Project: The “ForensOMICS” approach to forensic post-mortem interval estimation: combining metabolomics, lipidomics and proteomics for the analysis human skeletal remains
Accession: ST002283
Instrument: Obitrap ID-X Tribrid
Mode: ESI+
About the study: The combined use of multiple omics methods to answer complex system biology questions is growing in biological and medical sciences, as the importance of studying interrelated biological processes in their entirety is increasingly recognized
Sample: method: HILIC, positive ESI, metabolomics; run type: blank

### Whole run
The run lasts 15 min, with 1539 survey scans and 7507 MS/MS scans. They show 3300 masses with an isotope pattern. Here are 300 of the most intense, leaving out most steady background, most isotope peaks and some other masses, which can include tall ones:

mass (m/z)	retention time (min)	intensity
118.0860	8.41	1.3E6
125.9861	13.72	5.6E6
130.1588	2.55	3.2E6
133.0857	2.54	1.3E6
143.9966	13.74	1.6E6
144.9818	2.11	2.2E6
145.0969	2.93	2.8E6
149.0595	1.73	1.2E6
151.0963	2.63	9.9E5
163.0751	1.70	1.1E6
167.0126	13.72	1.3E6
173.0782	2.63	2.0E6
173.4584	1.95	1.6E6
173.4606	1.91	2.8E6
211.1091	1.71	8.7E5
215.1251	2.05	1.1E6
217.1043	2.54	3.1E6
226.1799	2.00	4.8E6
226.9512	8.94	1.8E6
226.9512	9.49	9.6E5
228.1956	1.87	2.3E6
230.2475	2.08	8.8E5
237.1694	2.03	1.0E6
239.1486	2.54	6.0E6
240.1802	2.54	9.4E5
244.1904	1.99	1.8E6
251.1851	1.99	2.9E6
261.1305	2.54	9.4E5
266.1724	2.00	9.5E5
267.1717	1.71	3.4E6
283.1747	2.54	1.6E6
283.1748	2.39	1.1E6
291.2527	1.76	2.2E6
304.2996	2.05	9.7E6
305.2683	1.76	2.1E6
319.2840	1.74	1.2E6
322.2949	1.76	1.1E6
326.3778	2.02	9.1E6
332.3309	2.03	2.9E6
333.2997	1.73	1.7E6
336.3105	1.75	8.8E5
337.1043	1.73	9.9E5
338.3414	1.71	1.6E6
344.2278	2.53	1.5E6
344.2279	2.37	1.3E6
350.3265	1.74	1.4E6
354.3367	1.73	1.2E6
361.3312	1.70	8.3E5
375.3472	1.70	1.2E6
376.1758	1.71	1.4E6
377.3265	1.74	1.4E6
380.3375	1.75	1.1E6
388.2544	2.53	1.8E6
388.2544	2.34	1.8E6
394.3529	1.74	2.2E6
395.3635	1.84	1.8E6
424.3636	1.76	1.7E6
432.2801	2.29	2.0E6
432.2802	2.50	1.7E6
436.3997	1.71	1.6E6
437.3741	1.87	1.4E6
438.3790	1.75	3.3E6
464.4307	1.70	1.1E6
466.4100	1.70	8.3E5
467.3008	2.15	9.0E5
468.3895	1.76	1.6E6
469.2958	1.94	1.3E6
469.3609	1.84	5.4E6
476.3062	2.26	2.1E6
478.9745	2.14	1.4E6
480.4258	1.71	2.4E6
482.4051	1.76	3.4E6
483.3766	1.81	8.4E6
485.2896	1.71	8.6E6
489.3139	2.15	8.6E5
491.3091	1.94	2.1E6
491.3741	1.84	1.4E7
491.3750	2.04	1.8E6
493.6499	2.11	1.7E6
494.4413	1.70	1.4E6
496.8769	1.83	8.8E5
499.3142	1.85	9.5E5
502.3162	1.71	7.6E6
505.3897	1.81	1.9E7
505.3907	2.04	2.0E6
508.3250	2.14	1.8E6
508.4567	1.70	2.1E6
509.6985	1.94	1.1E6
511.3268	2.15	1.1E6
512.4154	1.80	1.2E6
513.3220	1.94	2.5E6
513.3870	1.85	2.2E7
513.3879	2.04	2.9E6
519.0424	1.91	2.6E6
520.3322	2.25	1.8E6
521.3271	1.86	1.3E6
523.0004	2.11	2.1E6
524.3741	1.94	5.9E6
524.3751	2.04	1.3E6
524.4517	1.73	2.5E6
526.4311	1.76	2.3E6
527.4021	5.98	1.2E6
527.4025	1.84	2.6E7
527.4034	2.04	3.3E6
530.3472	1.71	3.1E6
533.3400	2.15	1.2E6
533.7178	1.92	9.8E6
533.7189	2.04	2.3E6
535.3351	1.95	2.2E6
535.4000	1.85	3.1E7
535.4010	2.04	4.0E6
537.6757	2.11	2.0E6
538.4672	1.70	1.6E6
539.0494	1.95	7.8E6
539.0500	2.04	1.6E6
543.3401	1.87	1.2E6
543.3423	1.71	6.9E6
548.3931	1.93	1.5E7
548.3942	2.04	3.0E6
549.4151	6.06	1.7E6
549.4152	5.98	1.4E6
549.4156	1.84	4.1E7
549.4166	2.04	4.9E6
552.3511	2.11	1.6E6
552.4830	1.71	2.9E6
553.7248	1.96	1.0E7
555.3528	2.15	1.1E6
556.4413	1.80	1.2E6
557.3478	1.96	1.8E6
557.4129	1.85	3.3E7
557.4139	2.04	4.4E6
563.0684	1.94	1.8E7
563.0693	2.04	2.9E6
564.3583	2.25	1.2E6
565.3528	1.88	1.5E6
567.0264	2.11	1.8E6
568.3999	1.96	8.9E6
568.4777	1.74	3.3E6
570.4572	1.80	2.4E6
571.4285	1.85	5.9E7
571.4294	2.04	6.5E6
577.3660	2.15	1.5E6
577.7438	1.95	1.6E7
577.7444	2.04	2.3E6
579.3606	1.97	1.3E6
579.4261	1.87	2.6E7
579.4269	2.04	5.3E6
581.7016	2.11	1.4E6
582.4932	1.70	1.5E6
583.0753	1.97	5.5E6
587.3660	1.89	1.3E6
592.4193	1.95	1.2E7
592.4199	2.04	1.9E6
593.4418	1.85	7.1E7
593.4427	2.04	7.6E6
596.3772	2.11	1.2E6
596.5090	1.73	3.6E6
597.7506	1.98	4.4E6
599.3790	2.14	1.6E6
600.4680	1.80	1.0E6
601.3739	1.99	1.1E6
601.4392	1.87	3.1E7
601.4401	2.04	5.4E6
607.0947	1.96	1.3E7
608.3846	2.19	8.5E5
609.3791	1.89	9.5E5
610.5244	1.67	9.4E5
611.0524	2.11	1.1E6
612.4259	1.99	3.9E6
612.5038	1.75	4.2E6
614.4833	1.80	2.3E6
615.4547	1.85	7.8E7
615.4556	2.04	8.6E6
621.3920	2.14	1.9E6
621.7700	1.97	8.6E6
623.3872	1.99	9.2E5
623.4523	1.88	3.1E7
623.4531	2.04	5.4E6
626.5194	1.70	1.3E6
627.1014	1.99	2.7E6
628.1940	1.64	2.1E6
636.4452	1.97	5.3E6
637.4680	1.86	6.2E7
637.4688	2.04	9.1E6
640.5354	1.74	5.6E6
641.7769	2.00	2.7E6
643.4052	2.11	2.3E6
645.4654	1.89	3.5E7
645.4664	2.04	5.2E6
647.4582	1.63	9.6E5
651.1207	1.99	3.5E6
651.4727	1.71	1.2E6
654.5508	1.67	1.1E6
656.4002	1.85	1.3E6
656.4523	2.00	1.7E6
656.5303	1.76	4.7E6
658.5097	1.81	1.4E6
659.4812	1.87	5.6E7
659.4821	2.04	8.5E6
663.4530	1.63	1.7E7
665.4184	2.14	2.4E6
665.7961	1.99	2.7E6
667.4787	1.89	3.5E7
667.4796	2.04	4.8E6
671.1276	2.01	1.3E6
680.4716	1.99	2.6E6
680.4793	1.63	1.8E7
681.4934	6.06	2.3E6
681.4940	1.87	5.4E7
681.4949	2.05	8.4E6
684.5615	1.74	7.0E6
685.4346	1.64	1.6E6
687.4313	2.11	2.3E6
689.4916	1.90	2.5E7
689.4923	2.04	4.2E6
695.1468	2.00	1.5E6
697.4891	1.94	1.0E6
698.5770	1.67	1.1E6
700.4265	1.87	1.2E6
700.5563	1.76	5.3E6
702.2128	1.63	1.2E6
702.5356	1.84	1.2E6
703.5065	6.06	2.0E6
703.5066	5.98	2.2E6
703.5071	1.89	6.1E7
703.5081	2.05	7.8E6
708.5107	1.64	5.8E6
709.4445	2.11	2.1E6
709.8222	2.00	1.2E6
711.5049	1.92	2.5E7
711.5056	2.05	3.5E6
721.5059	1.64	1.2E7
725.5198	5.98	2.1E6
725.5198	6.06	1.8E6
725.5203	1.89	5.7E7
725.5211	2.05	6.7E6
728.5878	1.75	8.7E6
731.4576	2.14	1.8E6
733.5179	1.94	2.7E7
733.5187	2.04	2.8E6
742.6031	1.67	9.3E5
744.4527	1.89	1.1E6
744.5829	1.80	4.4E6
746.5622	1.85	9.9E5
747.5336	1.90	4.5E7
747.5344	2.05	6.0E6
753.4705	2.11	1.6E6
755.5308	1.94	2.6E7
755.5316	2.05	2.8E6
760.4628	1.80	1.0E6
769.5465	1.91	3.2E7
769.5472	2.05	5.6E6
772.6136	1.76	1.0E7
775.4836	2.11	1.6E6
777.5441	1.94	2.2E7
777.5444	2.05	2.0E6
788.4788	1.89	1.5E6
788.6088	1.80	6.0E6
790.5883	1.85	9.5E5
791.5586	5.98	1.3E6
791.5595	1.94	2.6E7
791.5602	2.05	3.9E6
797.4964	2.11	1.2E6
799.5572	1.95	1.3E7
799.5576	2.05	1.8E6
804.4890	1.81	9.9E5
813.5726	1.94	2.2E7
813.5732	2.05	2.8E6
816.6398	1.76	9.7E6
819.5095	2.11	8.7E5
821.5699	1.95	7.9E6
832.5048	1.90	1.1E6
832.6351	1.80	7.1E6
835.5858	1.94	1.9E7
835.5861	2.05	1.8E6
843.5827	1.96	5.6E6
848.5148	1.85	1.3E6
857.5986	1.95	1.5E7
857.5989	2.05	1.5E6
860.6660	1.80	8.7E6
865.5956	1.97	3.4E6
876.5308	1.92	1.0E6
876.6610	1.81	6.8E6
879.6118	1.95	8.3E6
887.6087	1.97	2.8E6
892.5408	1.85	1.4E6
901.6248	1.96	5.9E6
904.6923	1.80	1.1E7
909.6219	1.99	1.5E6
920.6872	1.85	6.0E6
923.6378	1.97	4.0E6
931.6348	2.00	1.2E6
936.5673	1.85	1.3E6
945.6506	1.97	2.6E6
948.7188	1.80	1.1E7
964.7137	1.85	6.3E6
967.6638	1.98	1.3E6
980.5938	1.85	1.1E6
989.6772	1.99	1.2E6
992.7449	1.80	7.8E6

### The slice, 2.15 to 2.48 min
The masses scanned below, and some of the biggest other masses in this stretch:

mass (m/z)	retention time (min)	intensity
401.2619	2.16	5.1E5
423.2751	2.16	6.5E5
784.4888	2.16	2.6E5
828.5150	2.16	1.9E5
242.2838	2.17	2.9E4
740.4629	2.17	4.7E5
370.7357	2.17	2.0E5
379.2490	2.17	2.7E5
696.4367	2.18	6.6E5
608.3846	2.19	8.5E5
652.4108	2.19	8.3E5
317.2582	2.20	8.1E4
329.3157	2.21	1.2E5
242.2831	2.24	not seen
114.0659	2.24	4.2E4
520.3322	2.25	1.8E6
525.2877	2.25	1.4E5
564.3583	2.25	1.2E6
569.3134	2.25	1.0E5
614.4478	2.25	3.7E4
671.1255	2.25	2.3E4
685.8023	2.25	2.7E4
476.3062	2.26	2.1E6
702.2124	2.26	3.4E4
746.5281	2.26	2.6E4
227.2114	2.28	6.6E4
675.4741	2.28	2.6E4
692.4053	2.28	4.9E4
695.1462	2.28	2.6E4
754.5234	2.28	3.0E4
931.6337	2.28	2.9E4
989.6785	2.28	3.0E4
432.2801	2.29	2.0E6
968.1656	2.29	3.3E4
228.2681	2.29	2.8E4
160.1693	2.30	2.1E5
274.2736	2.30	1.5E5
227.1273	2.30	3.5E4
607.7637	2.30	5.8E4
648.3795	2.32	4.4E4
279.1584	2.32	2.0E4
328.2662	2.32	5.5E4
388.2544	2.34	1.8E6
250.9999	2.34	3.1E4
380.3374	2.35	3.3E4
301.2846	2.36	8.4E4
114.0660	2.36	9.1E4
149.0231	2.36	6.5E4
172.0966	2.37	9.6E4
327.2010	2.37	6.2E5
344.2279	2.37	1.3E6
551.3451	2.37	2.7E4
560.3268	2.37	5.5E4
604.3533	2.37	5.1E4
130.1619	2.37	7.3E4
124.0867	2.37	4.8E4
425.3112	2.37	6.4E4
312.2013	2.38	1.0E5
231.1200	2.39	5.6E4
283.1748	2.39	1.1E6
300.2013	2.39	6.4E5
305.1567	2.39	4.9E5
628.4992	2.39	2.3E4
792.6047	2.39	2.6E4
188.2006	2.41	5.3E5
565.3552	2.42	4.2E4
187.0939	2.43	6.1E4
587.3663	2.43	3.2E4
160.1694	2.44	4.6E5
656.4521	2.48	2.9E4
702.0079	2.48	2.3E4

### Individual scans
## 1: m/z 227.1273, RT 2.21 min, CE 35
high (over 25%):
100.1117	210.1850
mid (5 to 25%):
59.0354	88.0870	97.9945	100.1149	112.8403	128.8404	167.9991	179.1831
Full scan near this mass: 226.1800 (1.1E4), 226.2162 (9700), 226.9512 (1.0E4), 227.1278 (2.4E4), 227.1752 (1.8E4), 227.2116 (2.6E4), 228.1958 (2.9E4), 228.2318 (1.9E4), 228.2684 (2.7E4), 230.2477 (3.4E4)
The ion is C12H19O4+. A better scan would help confirm this. Some main peaks are unassigned, so the spectrum may be mixed. The spectrum may be mixed.

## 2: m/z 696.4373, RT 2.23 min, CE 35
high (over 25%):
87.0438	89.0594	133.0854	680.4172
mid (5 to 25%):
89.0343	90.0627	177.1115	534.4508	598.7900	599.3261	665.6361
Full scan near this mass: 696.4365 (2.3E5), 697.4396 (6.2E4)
[M+NH4]+ of C30H62O16, probably HO-PEG15-OH, OCCOCCOCCOCCOCCOCCOCCOCCOCCOCCOCCOCCOCCOCCOCCO. A better scan would help confirm this. (p = 0.83).
Candidates for C30H62O16 [M+NH4]+, with the chance of each:
HO-PEG15-OH, OCCOCCOCCOCCOCCOCCOCCOCCOCCOCCOCCOCCOCCOCCOCCO (83%)
none of these (17%)

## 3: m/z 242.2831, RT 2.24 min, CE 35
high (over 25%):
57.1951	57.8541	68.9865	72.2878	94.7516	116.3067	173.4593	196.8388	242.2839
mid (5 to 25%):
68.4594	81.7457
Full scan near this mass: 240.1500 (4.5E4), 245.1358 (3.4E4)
The ion is C16H36N+. A better scan would help confirm this. Some main peaks are unassigned, so the spectrum may be mixed.

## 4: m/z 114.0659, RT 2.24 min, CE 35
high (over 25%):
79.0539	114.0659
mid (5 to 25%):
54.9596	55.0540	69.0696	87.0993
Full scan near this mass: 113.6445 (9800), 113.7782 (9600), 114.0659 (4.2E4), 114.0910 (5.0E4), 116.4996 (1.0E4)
The ion is C4H8N3O+. A better scan would help confirm this. The spectrum may be mixed.

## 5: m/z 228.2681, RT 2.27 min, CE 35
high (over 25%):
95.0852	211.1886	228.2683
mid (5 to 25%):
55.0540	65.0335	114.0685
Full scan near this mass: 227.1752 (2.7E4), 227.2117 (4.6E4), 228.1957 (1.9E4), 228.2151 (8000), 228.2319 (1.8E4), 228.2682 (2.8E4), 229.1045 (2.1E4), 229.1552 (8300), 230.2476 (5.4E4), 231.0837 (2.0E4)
The ion is C15H34N+. A better scan would help confirm this. The spectrum may be mixed.

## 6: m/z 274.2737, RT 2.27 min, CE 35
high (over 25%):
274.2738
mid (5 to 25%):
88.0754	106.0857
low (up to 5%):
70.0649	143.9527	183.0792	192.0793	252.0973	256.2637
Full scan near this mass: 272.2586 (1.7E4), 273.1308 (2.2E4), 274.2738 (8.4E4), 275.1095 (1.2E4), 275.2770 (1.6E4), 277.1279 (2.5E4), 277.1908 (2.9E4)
The ion is C16H36NO2+. (p = 1.00)

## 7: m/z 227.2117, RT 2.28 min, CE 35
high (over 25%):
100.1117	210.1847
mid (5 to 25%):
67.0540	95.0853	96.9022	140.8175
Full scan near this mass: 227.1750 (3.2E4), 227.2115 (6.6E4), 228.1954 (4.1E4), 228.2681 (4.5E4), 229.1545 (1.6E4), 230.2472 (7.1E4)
Best ion formula, uncertain: C13H27N2O+. (p = 0.74)

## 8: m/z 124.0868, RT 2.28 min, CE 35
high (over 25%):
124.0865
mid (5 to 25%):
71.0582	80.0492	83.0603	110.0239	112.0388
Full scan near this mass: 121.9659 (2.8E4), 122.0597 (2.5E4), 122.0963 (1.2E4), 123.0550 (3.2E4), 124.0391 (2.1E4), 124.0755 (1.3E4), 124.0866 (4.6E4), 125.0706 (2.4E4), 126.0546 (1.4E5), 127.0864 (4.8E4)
The ion is C6H10N3+. (p = 0.98)

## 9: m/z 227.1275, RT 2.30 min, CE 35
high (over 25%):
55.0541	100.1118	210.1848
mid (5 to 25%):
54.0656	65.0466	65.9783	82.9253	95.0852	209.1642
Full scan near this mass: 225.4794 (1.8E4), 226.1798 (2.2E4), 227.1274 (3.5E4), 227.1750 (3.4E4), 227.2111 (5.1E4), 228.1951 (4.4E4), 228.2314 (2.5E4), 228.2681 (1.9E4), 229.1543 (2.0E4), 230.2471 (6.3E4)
The ion is C12H19O4+. A better scan would help confirm this. Some main peaks are unassigned, so the spectrum may be mixed. The spectrum may be mixed.

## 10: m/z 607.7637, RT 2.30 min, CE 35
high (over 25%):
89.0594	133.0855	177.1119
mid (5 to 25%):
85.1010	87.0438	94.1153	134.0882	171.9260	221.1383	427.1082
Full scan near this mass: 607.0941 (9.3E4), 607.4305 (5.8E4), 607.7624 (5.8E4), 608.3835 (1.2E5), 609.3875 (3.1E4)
Unassigned. The spectrum may be mixed.

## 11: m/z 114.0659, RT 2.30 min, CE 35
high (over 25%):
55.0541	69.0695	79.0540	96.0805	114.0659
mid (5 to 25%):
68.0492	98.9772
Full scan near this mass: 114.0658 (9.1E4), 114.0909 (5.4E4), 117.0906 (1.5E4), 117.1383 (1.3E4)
C4H8N3O+; most likely C4H7N3O as [M+H]+. No structure assigned.

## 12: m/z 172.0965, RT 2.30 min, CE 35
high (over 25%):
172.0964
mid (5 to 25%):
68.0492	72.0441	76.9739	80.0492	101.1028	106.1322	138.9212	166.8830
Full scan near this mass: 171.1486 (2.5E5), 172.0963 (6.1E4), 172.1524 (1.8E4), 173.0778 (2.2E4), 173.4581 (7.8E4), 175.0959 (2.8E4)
Best ion formula, uncertain: C8H14NO3+. (p = 0.65).
Candidates for C8H13NO3 [M+H]+, with the chance of each:
Crotanecine, OCC1=CCN2CC(O)C(O)C12 (16%)
COC(=O)C1CC2NC1CC2O (6%)
none of these (78%)

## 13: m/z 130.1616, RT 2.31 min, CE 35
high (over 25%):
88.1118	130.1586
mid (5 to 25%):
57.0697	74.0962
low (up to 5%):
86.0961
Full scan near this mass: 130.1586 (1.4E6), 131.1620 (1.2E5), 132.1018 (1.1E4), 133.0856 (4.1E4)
No confident match or formula.

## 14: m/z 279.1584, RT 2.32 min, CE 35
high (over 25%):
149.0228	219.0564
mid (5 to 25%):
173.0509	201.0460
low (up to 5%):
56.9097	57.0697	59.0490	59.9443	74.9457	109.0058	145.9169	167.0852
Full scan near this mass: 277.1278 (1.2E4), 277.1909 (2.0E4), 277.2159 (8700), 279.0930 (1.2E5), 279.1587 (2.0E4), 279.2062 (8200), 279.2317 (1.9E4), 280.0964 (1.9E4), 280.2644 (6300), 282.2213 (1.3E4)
The ion is C16H23O4+. The spectrum may be mixed.

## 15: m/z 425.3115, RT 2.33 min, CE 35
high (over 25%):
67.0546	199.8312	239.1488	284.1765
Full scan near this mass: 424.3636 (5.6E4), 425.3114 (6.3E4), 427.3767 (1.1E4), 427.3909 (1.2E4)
Best ion formula, uncertain: C22H41N4O4+. Another ion of the same compound would help confirm this. (p = 0.57)

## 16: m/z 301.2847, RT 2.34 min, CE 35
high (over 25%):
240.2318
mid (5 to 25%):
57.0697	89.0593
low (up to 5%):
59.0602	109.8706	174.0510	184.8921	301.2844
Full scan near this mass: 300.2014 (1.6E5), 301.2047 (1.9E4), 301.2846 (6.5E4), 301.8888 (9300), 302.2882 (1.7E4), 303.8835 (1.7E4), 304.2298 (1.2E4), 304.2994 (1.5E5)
[M+H]+ of C17H36N2O2; a weak lead is lauramidopropyl dimethylamine oxide, CCCCCCCCCCCC(=O)NCCC[N+](C)(C)[O-] or something close to it. (p = 0.53)

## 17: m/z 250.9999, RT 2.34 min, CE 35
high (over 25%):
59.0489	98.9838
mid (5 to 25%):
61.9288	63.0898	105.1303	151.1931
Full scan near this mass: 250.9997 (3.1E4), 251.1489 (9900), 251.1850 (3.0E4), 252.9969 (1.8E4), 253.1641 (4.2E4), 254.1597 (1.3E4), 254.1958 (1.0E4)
Tentatively Bis-(1-chloro-2-propyl) phosphate, CC(CCl)OP(=O)(O)OC(C)CCl (C6H13Cl2O4P, [M+H]+). (p = 0.63) The spectrum may be mixed.
Candidates for C6H13Cl2O4P [M+H]+, with the chance of each:
Bis-(1-chloro-2-propyl) phosphate, CC(CCl)OP(=O)(O)OC(C)CCl (63%)
none of these (37%)

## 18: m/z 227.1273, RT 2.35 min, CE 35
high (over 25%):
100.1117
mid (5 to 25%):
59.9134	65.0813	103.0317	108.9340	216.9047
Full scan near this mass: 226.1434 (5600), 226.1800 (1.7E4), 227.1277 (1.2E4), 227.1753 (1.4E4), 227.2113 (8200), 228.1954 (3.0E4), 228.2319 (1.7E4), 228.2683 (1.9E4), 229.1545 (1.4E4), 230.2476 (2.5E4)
The ion is C12H19O4+. A better scan would help confirm this. Some main peaks are unassigned, so the spectrum may be mixed. The spectrum may be mixed.

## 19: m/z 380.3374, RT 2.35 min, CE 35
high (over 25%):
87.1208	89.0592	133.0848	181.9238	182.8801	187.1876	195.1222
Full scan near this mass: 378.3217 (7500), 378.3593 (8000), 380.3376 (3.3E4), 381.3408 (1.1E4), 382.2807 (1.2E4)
[M+NH4]+ of C20H42O5; a weak lead is 3,6,9,12-Tetraoxatetracosan-1-ol, CCCCCCCCCCCCOCCOCCOCCOCCO or something close to it. (p = 0.67)

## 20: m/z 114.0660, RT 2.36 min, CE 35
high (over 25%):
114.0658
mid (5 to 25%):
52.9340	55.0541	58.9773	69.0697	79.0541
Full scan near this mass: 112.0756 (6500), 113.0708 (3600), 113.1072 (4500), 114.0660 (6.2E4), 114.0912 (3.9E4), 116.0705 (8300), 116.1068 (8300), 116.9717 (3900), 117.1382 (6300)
Best ion formula, uncertain: C4H8N3O+.

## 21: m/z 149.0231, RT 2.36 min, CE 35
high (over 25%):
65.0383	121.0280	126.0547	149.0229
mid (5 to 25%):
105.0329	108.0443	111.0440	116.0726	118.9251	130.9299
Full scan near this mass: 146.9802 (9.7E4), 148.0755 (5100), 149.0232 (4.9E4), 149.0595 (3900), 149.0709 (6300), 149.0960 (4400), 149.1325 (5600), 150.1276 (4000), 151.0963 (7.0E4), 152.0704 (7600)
The ion is C8H5O3+. May be an in-source fragment.

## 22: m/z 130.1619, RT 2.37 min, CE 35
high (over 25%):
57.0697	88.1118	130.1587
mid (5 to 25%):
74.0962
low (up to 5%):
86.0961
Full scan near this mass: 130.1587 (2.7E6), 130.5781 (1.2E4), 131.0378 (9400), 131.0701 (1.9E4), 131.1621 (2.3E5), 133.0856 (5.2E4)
Unknown. The spectrum may be mixed.

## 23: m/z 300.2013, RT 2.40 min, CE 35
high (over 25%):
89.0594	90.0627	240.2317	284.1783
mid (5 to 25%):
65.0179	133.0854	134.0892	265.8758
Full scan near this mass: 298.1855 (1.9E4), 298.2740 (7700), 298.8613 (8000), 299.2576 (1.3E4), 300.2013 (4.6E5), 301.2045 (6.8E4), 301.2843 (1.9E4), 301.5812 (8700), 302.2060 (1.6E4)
The ion is C12H30NO7+. Some main peaks are unassigned, so the spectrum may be mixed.

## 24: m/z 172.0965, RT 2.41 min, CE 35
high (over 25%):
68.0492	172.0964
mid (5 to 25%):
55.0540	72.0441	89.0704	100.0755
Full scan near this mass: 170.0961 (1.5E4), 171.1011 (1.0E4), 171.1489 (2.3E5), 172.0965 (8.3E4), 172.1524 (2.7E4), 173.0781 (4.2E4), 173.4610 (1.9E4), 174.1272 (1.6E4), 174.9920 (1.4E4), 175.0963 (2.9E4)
The ion is C8H14NO3+. (p = 0.99)

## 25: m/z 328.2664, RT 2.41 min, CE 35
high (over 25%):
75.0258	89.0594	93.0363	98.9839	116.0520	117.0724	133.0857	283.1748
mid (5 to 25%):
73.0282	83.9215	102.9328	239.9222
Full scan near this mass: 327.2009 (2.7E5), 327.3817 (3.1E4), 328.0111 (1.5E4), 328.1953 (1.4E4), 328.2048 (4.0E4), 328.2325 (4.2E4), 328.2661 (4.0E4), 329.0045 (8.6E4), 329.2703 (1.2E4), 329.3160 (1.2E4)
Not annotated. The spectrum may be mixed.

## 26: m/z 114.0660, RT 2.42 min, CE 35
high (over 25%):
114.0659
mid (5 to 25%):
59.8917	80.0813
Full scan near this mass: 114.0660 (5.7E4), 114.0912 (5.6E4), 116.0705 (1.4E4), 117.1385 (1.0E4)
Best ion formula, uncertain: C4H8N3O+. A better scan would help confirm this.

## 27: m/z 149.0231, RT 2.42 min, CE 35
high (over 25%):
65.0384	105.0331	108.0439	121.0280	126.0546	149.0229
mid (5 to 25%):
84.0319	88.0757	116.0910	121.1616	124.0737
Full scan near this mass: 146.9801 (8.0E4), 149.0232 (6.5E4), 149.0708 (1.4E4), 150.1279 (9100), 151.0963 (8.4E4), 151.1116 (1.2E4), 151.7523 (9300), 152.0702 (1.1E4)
The ion is C8H5O3+.

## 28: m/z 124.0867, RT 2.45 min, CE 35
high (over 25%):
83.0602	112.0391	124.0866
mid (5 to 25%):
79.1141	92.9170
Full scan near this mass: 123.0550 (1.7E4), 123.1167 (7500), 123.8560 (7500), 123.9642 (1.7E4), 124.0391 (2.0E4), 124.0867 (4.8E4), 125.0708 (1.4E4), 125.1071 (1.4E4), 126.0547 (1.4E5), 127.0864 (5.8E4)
The ion is C6H10N3+. A better scan would help confirm this.

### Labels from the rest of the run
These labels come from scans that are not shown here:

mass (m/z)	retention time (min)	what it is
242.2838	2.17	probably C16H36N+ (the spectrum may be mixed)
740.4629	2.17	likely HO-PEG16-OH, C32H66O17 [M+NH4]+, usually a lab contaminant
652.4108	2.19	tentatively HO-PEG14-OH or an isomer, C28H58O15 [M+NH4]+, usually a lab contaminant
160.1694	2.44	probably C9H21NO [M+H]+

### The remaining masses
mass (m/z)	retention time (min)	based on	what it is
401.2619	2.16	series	likely a PEG-type polymer or detergent, one of a series 44.026 Da apart in neutral mass
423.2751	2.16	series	likely a PEG-type polymer or detergent, one of a series 44.026 Da apart in neutral mass
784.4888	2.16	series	likely a PEG-type polymer or detergent, one of a series 44.026 Da apart in neutral mass
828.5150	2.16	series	likely a PEG-type polymer or detergent, one of a series 44.026 Da apart in neutral mass
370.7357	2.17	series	likely a PEG-type polymer or detergent, one of a series 44.026 Da apart in neutral mass
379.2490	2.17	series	likely a PEG-type polymer or detergent, one of a series 44.026 Da apart in neutral mass
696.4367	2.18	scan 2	likely HO-PEG15-OH, C30H62O16 [M+NH4]+, usually a lab contaminant
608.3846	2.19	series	likely a PEG-type polymer or detergent, one of a series 44.026 Da apart in neutral mass
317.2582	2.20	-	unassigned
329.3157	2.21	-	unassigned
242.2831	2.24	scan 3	probably C16H36N+ (the spectrum may be mixed) (not in the survey scan, so doubtful)
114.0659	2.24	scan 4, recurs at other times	probably C4H8N3O+ (the spectrum may be mixed) (perhaps background, or a peak's tail)
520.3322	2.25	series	likely a PEG-type polymer or detergent, one of a series 44.026 Da apart in neutral mass
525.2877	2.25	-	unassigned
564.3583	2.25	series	likely a PEG-type polymer or detergent, one of a series 44.026 Da apart in neutral mass
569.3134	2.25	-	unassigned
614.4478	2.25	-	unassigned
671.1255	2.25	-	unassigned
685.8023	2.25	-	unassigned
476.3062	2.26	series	likely a PEG-type polymer or detergent, one of a series 44.026 Da apart in neutral mass
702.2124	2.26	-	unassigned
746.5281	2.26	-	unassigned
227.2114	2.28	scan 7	tentatively C13H27N2O+
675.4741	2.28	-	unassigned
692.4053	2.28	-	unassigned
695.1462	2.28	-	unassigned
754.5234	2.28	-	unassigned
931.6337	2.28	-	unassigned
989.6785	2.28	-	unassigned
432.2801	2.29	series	likely a PEG-type polymer or detergent, one of a series 44.026 Da apart in neutral mass
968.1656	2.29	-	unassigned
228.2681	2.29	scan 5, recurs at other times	probably C15H34N+ (the spectrum may be mixed) (perhaps background, or a peak's tail)
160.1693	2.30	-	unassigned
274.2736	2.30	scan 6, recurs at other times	C16H36NO2+ (perhaps background, or a peak's tail)
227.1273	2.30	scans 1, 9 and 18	probably C12H19O4+ (the spectrum may be mixed)
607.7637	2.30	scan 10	unassigned
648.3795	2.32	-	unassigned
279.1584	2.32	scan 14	probably C16H23O4+ (the spectrum may be mixed)
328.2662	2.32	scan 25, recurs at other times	unassigned (perhaps background, or a peak's tail)
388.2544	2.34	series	likely a PEG-type polymer or detergent, one of a series 44.026 Da apart in neutral mass
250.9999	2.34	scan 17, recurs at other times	tentatively Bis-(1-chloro-2-propyl) phosphate, C6H13Cl2O4P [M+H]+ (the spectrum may be mixed), usually a lab contaminant (perhaps background, or a peak's tail)
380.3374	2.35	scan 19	tentatively 3,6,9,12-Tetraoxatetracosan-1-ol or an isomer, C20H42O5 [M+NH4]+, usually a lab contaminant
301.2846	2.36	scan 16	tentatively lauramidopropyl dimethylamine oxide or an isomer, C17H36N2O2 [M+H]+, usually a lab contaminant
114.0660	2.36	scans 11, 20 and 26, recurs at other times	probably C4H7N3O [M+H]+ (perhaps background, or a peak's tail)
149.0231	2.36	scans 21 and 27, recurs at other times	probably C8H5O3+ (perhaps background, or a peak's tail)
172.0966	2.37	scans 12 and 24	tentatively C8H14NO3+
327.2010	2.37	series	likely a PEG-type polymer or detergent, one of a series 44.026 Da apart in neutral mass
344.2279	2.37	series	likely a PEG-type polymer or detergent, one of a series 44.026 Da apart in neutral mass
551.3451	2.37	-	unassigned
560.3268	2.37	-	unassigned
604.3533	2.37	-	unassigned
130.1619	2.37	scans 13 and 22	unassigned
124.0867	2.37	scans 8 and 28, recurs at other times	C6H10N3+ (perhaps background, or a peak's tail)
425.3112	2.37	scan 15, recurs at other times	tentatively C22H41N4O4+ (perhaps background, or a peak's tail)
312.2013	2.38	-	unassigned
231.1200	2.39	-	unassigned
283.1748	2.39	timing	probably [M+H]+ of the molecule that gives 300.2013 (C12H26O7), in a PEG-type series, so probably a contaminant
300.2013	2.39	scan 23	probably C12H30NO7+ (the spectrum may be mixed), which with 283.1748 and 305.1567 fits [M+NH4]+ of C12H26O7, in a PEG-type series, so probably a contaminant
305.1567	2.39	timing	probably [M+Na]+ of the molecule that gives 300.2013 (C12H26O7), in a PEG-type series, so probably a contaminant
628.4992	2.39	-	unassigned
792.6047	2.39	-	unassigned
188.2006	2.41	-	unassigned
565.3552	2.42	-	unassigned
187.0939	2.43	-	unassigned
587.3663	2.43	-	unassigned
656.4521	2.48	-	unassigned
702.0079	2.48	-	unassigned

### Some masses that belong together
- At 2.39 min, 3 masses probably come from one molecule, C12H26O7, in a PEG-type series, so probably a contaminant: 300.2013 [M+NH4]+, 283.1748 [M+H]+ and 305.1567 [M+Na]+.